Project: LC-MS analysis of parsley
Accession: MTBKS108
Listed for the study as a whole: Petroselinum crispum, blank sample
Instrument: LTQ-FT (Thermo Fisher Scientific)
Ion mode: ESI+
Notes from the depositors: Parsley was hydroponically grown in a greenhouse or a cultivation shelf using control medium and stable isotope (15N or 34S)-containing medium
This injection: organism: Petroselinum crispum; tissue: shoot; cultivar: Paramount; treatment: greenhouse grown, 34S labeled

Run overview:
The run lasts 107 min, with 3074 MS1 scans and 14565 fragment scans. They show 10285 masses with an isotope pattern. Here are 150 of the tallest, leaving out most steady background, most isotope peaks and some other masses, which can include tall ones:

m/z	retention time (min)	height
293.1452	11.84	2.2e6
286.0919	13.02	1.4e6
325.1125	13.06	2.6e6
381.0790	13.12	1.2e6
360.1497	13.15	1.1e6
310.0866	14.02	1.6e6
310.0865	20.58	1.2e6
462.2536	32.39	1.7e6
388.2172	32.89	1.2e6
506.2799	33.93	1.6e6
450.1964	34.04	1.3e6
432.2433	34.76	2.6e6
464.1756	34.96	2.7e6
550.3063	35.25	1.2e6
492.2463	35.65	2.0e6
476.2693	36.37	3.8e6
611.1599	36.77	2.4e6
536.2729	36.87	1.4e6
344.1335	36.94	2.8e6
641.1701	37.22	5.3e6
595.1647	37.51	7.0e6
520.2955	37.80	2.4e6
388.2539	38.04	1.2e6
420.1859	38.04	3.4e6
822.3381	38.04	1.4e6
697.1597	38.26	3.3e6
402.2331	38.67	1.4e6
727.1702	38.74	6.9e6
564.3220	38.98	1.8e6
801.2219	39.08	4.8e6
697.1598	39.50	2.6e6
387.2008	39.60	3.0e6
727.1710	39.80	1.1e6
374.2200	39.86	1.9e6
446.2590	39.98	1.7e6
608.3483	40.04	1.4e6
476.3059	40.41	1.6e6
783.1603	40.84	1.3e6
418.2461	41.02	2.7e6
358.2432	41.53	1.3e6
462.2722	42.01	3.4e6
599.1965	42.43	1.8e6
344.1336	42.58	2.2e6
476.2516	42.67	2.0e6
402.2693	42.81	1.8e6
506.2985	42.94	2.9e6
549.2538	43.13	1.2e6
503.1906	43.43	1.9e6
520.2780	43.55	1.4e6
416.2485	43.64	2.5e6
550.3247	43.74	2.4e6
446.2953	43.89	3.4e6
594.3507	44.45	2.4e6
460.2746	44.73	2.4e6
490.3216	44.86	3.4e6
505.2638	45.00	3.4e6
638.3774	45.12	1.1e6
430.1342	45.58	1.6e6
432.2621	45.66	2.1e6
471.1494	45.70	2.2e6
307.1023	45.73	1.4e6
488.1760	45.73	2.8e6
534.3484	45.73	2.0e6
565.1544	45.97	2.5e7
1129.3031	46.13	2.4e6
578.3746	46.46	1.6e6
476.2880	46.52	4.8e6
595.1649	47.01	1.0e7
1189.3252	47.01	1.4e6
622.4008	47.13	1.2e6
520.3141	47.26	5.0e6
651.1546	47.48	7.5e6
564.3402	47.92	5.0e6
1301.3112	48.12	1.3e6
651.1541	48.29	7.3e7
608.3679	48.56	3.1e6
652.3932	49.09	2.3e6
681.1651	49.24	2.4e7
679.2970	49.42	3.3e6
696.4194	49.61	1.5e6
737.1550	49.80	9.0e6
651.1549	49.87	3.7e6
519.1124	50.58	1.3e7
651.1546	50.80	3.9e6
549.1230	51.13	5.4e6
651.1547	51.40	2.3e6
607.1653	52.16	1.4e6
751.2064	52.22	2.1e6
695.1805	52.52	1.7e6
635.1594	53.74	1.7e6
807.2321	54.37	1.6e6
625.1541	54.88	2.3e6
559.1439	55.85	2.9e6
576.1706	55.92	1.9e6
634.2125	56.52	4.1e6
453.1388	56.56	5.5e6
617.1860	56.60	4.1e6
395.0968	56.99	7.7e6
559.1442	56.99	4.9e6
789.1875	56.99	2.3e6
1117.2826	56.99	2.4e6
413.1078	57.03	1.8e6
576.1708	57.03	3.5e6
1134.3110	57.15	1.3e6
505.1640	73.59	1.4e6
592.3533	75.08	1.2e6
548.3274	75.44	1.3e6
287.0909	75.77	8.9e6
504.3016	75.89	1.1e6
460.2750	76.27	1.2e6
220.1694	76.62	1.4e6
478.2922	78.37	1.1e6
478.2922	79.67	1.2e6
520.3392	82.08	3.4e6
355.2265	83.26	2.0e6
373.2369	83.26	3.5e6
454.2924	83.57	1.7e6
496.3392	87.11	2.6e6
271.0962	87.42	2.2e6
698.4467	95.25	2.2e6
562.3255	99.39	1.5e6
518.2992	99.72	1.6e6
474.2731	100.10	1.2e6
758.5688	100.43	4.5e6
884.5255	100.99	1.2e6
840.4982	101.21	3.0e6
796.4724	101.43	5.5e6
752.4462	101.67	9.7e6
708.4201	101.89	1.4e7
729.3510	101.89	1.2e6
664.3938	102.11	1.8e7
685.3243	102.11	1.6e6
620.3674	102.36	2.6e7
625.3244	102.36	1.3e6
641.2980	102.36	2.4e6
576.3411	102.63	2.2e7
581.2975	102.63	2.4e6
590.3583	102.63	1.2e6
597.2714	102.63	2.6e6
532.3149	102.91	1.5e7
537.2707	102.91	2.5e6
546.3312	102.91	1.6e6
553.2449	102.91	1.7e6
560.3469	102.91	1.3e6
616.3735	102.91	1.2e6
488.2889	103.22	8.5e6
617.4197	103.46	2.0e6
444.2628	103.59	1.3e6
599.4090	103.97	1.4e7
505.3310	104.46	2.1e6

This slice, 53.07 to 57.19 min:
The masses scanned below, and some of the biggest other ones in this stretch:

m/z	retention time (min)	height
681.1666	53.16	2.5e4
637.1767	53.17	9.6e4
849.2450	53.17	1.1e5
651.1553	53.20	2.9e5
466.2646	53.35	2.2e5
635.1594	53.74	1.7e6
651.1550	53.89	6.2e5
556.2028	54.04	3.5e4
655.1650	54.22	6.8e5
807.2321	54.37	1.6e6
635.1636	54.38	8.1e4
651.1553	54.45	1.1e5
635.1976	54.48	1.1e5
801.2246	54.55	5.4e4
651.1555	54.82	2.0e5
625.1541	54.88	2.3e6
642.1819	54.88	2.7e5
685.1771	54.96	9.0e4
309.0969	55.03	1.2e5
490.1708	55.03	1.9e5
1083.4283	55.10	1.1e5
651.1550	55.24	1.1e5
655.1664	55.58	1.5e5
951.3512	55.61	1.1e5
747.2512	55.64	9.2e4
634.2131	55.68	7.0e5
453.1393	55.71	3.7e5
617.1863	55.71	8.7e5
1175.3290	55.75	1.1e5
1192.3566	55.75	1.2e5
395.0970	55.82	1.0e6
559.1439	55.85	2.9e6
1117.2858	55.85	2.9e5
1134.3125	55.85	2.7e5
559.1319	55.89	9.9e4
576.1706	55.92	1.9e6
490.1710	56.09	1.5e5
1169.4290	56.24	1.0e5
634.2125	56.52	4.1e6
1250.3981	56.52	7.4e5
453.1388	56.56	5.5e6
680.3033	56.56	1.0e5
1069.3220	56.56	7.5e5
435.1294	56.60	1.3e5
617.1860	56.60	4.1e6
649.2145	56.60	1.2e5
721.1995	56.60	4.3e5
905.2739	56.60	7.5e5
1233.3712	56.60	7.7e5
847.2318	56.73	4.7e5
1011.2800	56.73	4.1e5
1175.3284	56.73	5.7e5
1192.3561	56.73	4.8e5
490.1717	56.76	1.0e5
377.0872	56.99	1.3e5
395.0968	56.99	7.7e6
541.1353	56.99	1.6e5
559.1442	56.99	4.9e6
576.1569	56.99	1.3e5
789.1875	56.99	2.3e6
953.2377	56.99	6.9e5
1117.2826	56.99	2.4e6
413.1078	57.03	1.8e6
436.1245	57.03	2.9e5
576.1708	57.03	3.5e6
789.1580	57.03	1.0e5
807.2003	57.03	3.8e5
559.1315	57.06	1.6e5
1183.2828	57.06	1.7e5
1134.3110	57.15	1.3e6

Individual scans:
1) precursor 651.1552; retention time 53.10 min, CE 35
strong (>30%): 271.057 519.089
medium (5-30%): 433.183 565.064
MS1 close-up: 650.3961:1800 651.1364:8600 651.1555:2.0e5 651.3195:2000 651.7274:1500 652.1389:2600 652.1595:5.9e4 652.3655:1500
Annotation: Candidate ion formulas, none certain: C27H32NaO17+ 0.10. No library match.

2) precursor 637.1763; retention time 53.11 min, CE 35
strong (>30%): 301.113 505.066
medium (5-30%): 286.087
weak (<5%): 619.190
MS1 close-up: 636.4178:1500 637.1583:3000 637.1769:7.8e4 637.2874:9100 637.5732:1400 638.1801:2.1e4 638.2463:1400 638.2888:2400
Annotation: Ion formula probably C29H33O16+.

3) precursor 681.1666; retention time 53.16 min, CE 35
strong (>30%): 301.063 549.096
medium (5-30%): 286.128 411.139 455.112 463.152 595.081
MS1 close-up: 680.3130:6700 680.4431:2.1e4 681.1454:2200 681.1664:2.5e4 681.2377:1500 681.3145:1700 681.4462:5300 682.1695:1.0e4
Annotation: Candidate ion formulas, none certain: C22H39N2O18P2+ 0.17. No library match. The spectrum may be mixed.

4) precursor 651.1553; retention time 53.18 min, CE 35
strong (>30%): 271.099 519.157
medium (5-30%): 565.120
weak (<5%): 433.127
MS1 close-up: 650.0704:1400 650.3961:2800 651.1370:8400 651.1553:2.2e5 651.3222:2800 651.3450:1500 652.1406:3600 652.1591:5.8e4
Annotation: Candidate ion formulas, none certain: C21H37N2O17P2+ 0.33. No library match.

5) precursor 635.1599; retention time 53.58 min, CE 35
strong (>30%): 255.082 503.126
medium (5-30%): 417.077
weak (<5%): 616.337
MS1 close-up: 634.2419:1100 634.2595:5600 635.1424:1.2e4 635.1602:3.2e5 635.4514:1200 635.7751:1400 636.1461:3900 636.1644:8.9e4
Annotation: Candidate ion formulas, none certain: C21H37N2O16P2+ 0.14. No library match.

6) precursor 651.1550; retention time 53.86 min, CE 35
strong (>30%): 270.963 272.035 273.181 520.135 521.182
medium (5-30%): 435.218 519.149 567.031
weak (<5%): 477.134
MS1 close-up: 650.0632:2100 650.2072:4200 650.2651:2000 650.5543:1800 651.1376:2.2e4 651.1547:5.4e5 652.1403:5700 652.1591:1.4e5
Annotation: Candidate ion formulas, none certain: C21H37N2O17P2+ 0.14. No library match.

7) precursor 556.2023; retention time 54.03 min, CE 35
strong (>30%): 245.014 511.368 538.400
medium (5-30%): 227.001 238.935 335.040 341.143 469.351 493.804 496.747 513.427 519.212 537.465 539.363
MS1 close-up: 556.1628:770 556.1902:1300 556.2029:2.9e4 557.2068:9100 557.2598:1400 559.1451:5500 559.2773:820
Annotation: Assigned ions: 341.143 C13H25O10+, 335.040 C15H11O9+. Ion formula probably C25H34NO13+. Much of the strong signal is not assigned to this ion.

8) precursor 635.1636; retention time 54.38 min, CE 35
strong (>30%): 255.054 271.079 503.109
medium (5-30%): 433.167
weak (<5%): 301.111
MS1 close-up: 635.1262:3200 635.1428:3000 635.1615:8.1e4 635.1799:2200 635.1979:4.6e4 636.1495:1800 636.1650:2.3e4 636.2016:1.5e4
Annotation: Assigned product ions: 271.079 C16H15O2S+, 255.054 C8H15O7S+. Level 4: C26H34O16S | [M+H]+.

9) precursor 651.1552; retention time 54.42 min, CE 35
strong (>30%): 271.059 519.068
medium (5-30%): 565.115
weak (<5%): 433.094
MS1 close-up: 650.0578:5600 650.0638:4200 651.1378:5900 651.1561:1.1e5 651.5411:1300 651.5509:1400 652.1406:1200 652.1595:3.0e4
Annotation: Composition C29H31O17+; not identified further. This scan alone may not settle the call.

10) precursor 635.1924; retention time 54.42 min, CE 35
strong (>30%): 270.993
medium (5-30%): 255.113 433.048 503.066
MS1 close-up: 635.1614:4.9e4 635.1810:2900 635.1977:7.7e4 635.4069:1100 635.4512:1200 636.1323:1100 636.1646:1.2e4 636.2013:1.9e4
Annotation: Candidate ion formulas, none certain: C25H35N2O17+ 0.65. If C25H35N2O17+: peaks explained: 503.066 C19H19O16+, 255.113 C15H15N2O2+. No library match.

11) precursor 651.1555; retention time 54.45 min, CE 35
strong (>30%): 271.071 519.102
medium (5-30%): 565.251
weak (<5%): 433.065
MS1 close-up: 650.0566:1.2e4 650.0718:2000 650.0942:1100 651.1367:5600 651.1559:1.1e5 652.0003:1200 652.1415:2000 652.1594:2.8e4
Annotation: Composition C29H31O17+; not identified further. This scan alone may not settle the call. Much of the strong signal is not assigned to this ion.

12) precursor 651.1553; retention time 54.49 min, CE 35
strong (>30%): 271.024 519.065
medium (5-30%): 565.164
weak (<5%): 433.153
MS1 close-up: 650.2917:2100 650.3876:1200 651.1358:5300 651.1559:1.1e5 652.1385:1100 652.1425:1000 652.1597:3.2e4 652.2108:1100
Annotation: Composition C29H31O17+; not identified further. This scan alone may not settle the call.

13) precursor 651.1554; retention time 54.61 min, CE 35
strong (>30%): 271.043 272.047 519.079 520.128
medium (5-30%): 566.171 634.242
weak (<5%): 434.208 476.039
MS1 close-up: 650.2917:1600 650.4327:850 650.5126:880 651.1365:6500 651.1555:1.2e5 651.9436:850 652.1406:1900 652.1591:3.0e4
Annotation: Composition C29H31O17+; not identified further. This scan alone may not settle the call.

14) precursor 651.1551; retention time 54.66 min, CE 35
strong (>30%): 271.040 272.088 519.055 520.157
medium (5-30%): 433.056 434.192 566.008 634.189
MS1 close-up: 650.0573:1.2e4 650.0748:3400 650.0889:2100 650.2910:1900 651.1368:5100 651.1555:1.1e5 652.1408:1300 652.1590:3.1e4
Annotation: Composition C29H31O17+; not identified further. This scan alone may not settle the call.

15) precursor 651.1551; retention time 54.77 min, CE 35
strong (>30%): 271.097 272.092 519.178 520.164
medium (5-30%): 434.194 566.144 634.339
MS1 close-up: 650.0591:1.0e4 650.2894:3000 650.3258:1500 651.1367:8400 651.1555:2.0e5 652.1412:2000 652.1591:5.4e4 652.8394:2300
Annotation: Composition C29H31O17+; not identified further. This scan alone may not settle the call. Much of the strong signal is not assigned to this ion.

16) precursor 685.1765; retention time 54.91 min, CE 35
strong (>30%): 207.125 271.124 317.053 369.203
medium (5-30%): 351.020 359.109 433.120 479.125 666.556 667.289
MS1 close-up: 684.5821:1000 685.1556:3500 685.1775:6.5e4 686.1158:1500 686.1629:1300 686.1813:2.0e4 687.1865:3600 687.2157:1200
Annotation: Candidate ion formulas, none certain: C25H39N2O16P2+ 0.20. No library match.

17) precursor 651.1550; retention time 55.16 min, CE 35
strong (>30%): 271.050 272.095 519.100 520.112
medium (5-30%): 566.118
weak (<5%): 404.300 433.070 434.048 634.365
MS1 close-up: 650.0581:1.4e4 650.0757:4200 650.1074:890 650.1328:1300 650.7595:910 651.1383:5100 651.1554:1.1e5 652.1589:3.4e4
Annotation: Candidate ion formulas, none certain: C23H32N4O16P+ 0.08. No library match.

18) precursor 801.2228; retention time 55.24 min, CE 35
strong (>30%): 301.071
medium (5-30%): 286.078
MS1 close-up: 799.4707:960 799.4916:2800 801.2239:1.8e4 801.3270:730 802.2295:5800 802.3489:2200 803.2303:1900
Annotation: Ion formula probably C38H41O19+.

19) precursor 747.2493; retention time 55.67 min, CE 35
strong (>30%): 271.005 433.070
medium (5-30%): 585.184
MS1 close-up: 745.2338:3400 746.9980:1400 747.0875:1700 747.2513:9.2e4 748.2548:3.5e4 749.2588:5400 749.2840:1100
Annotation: Candidate ion formulas, none certain: C44H38F3N2O4S+ 0.16. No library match.

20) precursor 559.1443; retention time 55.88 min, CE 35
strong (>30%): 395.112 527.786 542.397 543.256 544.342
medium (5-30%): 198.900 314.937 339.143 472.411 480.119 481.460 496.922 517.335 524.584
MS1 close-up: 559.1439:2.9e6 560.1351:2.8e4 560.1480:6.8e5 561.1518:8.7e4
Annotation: Ion formula probably C27H27O13+. Much of the strong signal is not assigned to this ion.

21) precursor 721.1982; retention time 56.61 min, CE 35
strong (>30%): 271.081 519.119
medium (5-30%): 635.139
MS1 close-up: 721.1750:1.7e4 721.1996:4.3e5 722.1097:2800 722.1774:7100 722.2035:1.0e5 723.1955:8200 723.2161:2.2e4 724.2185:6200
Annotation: Ion formula probably C33H37O18+.

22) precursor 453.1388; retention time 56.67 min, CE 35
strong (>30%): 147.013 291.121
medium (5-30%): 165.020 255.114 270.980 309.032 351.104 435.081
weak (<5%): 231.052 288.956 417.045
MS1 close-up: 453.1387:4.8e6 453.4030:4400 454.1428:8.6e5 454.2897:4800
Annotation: Candidate ion formulas, none certain: C23H22FN4O3S+ 0.28. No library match.

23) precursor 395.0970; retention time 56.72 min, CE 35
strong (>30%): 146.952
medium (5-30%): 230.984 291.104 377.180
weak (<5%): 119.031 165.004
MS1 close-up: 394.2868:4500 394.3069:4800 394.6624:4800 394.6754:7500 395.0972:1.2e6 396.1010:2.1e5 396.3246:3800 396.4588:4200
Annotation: Candidate ion formulas, none certain: C13H24NaO10S+ 0.11. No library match.

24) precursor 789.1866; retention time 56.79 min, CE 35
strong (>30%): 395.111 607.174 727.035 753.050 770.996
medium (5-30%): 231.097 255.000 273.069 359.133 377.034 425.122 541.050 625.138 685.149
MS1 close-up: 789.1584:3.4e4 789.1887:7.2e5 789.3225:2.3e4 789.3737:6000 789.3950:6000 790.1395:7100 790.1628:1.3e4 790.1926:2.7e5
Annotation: Ion formula probably C36H37O20+. This scan alone may not settle the call.

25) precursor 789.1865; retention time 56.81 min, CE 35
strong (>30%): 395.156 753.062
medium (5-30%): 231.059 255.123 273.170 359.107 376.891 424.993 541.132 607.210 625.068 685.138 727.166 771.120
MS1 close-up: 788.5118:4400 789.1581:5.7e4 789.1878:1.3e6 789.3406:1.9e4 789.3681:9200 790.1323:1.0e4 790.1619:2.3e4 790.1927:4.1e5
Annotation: Ion formula probably C36H37O20+. This scan alone may not settle the call.

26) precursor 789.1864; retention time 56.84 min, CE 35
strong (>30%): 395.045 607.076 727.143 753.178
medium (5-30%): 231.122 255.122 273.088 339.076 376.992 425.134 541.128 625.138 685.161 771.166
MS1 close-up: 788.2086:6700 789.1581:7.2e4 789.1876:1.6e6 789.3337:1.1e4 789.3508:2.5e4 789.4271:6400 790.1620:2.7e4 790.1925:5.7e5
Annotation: Ion formula probably C36H37O20+. This scan alone may not settle the call.

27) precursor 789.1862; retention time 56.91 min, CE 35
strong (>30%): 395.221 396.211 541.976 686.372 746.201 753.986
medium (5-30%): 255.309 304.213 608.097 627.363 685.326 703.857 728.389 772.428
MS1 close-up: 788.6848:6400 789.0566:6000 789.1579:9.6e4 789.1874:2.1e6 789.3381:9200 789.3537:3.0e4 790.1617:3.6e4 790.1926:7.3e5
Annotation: Ion formula probably C36H37O20+. This scan alone may not settle the call.

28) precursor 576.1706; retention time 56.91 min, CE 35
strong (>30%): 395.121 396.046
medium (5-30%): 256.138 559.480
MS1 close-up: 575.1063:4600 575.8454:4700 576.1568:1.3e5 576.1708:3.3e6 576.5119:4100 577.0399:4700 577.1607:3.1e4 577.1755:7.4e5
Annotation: Candidate ion formulas, none certain: C19H34N3O15S+ 0.27. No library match.

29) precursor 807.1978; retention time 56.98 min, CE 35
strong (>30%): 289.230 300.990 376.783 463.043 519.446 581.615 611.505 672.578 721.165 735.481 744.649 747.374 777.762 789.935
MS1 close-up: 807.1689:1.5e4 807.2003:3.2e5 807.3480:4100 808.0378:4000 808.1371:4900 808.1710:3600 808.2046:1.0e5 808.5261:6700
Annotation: Ion formula probably C36H39O21+. Another ion of the same compound would help confirm this. Much of the strong signal is not assigned to this ion.

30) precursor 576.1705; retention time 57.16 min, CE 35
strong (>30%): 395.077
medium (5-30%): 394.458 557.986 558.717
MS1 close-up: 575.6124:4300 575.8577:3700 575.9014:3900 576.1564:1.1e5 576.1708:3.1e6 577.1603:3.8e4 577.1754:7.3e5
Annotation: Candidate ion formulas, none certain: C27H30NO13+ 0.78. The first would be C27H26O13 as [M+NH4]+. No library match.

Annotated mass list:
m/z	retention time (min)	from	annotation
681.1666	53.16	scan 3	unknown
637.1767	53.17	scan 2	tentatively C29H33O16+
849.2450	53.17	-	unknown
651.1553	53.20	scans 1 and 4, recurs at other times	unknown (perhaps background, or a peak's tail)
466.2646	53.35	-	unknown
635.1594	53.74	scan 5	unknown
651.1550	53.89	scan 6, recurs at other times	unknown (perhaps background, or a peak's tail)
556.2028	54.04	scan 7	tentatively C25H34NO13+ (the spectrum may be mixed)
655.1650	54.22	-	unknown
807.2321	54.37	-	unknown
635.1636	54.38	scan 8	probably C26H34O16S [M+H]+
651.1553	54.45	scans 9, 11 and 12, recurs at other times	probably C29H31O17+ (perhaps background, or a peak's tail)
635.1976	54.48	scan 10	unknown
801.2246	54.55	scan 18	tentatively C38H41O19+
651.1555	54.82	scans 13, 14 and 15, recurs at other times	probably C29H31O17+ (perhaps background, or a peak's tail)
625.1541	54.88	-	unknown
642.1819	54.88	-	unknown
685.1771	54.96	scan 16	unknown
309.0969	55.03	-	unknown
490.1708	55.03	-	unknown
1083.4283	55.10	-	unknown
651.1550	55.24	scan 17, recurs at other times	unknown (perhaps background, or a peak's tail)
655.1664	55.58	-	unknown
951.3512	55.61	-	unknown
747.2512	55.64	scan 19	unknown
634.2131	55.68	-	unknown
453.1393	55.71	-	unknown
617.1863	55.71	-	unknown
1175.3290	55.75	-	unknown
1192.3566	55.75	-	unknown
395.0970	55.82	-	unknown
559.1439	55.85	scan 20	tentatively C27H27O13+ (the spectrum may be mixed)
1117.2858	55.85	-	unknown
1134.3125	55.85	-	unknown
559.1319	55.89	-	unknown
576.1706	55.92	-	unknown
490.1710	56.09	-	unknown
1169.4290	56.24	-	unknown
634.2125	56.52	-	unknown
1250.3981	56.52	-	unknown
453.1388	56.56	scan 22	unknown
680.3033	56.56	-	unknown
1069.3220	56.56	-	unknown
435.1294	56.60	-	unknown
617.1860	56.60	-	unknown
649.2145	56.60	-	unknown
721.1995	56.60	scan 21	tentatively C33H37O18+
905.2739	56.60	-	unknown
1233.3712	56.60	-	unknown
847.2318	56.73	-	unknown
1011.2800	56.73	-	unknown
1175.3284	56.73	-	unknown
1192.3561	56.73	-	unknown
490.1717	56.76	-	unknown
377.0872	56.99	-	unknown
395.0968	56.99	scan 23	unknown
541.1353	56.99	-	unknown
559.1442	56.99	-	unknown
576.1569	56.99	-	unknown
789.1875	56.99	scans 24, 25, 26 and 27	tentatively C36H37O20+
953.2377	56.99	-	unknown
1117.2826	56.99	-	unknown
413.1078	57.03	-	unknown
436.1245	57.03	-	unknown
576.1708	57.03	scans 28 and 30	unknown
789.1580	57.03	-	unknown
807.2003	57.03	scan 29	tentatively C36H39O21+ (the spectrum may be mixed)
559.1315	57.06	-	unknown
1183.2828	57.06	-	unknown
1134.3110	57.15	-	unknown